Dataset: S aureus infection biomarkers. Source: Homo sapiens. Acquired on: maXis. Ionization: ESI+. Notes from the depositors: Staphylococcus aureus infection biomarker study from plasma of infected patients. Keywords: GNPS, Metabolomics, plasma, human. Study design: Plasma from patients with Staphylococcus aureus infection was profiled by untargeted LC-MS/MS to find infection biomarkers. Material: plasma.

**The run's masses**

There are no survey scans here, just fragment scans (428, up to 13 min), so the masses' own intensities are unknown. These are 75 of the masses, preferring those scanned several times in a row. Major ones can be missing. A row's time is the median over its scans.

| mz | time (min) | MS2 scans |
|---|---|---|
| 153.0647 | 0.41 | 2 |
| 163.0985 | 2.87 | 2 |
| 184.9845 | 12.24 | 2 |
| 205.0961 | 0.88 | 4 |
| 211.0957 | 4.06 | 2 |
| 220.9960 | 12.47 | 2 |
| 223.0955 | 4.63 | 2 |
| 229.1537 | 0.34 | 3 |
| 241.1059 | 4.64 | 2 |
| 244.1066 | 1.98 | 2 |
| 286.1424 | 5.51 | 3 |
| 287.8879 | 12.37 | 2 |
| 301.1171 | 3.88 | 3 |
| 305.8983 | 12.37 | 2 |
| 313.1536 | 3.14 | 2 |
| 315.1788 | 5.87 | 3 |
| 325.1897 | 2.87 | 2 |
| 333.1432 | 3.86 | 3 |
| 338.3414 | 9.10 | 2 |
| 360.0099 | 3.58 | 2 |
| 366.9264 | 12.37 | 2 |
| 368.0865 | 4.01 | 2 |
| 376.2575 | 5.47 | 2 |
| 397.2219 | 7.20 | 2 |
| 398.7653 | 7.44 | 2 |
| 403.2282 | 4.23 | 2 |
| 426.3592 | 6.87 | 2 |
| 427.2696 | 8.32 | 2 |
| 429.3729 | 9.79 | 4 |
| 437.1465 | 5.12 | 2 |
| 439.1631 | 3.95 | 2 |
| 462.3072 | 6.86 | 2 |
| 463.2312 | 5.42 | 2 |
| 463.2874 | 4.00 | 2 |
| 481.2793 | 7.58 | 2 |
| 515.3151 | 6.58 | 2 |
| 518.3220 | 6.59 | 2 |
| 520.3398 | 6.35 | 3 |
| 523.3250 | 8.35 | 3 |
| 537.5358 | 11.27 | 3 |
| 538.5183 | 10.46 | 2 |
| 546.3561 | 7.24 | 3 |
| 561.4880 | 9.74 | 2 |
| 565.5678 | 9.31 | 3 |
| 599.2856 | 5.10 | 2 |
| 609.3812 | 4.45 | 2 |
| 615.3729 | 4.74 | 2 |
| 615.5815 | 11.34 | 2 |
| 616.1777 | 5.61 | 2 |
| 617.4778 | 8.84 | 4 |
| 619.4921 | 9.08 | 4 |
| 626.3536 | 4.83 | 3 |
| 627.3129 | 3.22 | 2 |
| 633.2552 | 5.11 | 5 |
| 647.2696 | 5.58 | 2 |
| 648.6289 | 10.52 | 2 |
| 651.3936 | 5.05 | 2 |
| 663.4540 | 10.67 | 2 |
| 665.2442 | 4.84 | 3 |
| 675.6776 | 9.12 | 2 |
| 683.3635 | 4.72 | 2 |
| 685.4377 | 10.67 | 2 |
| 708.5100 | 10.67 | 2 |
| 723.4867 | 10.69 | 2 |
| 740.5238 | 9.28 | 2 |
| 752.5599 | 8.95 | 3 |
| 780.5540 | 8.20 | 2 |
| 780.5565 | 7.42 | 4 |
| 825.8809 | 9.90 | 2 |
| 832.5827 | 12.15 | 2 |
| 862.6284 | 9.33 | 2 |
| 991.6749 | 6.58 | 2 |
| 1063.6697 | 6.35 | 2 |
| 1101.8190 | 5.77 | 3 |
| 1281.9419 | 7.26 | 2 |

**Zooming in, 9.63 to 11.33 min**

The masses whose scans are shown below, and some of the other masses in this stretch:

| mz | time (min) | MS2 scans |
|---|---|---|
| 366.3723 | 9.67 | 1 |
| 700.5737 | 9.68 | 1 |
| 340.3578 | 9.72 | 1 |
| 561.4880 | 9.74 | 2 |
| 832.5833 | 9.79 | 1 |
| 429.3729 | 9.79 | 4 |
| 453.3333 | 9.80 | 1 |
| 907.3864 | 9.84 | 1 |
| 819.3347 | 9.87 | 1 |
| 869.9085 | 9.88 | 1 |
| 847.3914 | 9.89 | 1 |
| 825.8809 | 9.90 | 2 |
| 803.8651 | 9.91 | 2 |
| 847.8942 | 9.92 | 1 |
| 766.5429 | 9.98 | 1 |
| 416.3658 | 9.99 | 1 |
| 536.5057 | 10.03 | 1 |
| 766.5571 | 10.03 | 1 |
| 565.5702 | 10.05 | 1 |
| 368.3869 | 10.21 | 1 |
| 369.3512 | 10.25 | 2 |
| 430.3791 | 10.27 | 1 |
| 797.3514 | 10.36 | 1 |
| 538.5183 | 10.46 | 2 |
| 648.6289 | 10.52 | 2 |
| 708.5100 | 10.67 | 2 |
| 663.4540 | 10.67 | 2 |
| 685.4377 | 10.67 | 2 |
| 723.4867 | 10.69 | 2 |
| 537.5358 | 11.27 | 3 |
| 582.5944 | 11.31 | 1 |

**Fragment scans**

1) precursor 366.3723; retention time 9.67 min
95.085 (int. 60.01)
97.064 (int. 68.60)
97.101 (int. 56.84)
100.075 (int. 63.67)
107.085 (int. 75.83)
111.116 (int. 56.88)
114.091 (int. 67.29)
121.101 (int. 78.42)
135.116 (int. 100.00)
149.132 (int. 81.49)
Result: Tentatively the lipid FA 24:1 amide (C24H47NO, [M+H]+). (p = 0.53)

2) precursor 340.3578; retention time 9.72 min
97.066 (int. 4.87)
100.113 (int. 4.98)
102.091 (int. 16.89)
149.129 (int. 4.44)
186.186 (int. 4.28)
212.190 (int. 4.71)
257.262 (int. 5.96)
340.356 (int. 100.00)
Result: The ion is C22H46NO+. A better scan would help confirm this. (p = 0.91).
Chance of each structure for C22H45NO [M+H]+: N-nonyltridecanamide, CCCCCCCCCCCCC(=O)NCCCCCCCCC (18%); Docosanamide, CCCCCCCCCCCCCCCCCCCCCC(N)=O (16%); N-butyloctadecanamide, CCCCCCCCCCCCCCCCCC(=O)NCCCC (14%); N-ethylicosanamide, CCCCCCCCCCCCCCCCCCCC(=O)NCC (5%); none of these (47%)

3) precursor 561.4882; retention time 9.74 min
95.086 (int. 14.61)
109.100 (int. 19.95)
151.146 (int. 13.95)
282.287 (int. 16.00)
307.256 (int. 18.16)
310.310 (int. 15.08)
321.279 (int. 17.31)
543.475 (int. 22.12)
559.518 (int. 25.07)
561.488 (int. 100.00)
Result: Losses from the precursor: H2O to 543.475. By mass alone: 95.086 C7H11+.

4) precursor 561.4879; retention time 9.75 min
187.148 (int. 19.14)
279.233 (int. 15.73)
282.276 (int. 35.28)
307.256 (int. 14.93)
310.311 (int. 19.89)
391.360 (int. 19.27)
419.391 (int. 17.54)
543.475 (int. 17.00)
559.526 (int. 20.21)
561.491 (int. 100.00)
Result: Losses from the precursor: H2O to 543.475.

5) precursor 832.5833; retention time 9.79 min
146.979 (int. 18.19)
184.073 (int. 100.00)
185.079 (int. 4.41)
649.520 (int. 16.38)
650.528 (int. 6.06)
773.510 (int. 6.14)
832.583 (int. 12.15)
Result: Best ion formula, uncertain: C46H84NNaO8P+. (p = 0.61)

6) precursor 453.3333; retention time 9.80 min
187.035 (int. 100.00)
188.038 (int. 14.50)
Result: Best ion formula, uncertain: C28H46NaO3+. (p = 0.58).
Chance of each structure for C28H46O3 [M+Na]+: Cc1c(O)cc2c(c1C=O)OC(C)(CCCC(C)CCCC(C)CCCC(C)C)CC2 (11%); Cc1cc(O)c(C=O)c2c1OC(C)(CCCC(C)CCCC(C)CCCC(C)C)CC2 (10%); CC(=O)c1c(O)ccc2c1OC(C)(CCCC(C)CCCC(C)CCCC(C)C)CC2 (6%); CC(=O)c1cc2c(cc1O)OC(C)(CCCC(C)CCCC(C)CCCC(C)C)CC2 (4%); none of these (69%)

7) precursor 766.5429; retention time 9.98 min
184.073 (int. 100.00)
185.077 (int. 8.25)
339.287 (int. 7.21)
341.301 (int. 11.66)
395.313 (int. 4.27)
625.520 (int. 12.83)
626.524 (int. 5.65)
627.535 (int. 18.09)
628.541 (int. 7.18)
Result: Losses from the precursor: C2H8NO4P to 625.520. Best ion formula, uncertain: C43H77NO8P+. A better scan would help confirm this. (p = 0.77)

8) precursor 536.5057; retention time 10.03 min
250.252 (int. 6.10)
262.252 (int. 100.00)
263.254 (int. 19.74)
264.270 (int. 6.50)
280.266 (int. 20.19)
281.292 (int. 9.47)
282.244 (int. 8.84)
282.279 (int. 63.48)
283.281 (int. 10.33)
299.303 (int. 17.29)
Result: Tentatively the lipid Cer 34:2;O2 (C34H65NO3, [M+H]+). (p = 0.51)

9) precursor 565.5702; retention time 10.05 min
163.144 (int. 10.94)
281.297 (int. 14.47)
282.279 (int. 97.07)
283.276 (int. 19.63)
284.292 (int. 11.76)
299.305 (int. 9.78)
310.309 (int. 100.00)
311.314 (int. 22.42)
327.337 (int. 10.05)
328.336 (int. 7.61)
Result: Likely N-[2-(hexadecanoylamino)ethyl]octadecanamide, CCCCCCCCCCCCCCCCCC(=O)NCCNC(=O)CCCCCCCCCCCCCCC or a close isomer (C36H72N2O2, [M+H]+). (p = 0.73)

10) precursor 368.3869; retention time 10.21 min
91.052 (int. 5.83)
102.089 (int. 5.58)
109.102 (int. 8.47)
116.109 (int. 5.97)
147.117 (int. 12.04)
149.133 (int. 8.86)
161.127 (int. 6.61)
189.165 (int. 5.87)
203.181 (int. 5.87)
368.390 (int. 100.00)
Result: Best ion formula, uncertain: C24H50NO+. This spectrum alone may not be enough to confirm it.

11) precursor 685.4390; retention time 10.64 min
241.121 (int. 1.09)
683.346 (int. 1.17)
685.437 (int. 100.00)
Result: The ion is C42H63NaO4P+. Another ion of the same compound would help confirm this.

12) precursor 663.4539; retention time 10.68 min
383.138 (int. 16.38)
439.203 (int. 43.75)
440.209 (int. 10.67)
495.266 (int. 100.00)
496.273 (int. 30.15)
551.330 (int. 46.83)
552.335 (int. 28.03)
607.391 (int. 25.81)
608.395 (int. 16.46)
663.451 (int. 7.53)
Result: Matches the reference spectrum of Tris(2,4-di-tert-butylphenyl)phosphate. Formula C42H63O4P, ion [M+H]+, structure CC(C)(C)c1ccc(OP(=O)(Oc2ccc(C(C)(C)C)cc2C(C)(C)C)Oc2ccc(C(C)(C)C)cc2C(C)(C)C)c(C(C)(C)C)c1.

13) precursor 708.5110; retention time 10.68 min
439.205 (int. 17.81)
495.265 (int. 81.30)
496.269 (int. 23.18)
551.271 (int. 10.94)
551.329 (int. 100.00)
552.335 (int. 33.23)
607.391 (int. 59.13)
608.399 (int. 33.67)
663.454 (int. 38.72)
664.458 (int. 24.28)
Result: Losses from the precursor: C2H7N to 663.454. Candidate ion formulas, none certain: C37H75NO9P+ 0.09.

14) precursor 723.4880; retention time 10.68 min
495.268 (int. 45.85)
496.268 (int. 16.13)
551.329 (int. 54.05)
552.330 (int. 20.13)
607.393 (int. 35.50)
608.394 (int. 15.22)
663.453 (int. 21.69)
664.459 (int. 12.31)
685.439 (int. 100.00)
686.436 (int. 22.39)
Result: Best ion formula, uncertain: C39H73NaO8P+. Another ion of the same compound would help confirm this. Some main peaks are unassigned, so the spectrum may be mixed.

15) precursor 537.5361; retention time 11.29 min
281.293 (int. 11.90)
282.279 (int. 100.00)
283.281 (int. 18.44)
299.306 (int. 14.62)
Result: [M+H]+ of C34H68N2O2; a weak lead is N-[2-(hexadecanoylamino)ethyl]hexadecanamide, CCCCCCCCCCCCCCCC(=O)NCCNC(=O)CCCCCCCCCCCCCCC or something close to it. (p = 0.68)

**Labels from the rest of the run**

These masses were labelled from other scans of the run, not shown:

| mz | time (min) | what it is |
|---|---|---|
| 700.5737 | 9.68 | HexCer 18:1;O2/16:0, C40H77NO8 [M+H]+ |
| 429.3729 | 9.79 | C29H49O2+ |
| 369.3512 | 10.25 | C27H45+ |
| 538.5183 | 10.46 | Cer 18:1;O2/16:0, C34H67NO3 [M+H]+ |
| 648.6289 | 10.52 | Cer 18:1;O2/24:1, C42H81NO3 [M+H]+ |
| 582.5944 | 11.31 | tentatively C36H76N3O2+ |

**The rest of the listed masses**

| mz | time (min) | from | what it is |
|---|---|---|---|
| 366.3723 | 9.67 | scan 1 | tentatively FA 24:1 amide, C24H47NO [M+H]+, usually a lab contaminant |
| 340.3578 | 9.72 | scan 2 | probably C22H46NO+ |
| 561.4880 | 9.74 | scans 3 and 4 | no label |
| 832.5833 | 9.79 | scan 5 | tentatively C46H84NNaO8P+ |
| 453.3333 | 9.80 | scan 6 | tentatively C28H46NaO3+ |
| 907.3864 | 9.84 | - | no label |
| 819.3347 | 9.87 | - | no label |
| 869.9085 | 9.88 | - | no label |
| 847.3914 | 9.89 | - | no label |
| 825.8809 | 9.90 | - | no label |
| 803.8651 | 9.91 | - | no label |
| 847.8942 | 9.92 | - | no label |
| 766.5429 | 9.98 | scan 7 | tentatively C43H77NO8P+ |
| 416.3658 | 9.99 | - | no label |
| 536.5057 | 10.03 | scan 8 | tentatively Cer 34:2;O2, C34H65NO3 [M+H]+ |
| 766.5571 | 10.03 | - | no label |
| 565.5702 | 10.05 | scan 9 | likely N-[2-(hexadecanoylamino)ethyl]octadecanamide or an isomer, C36H72N2O2 [M+H]+, usually a lab contaminant |
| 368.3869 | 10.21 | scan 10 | tentatively C24H50NO+ |
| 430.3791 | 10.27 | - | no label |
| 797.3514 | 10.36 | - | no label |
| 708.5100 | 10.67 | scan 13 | no label |
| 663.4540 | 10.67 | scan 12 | putatively Tris(2,4-di-tert-butylphenyl)phosphate, C42H63O4P [M+H]+, usually a lab contaminant |
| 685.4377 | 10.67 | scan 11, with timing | probably [M+Na]+ of the molecule that gives 663.4540 (putatively Tris(2,4-di-tert-butylphenyl)phosphate), usually a lab contaminant |
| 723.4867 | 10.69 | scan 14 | tentatively C39H73NaO8P+ (the spectrum may be mixed) |
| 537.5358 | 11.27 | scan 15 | tentatively N-[2-(hexadecanoylamino)ethyl]hexadecanamide or an isomer, C34H68N2O2 [M+H]+, usually a lab contaminant |

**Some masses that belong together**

- At 10.67 min, 2 masses probably come from one molecule, putatively Tris(2,4-di-tert-butylphenyl)phosphate (C42H63O4P), usually a lab contaminant: 663.4540 [M+H]+ and 685.4377 [M+Na]+.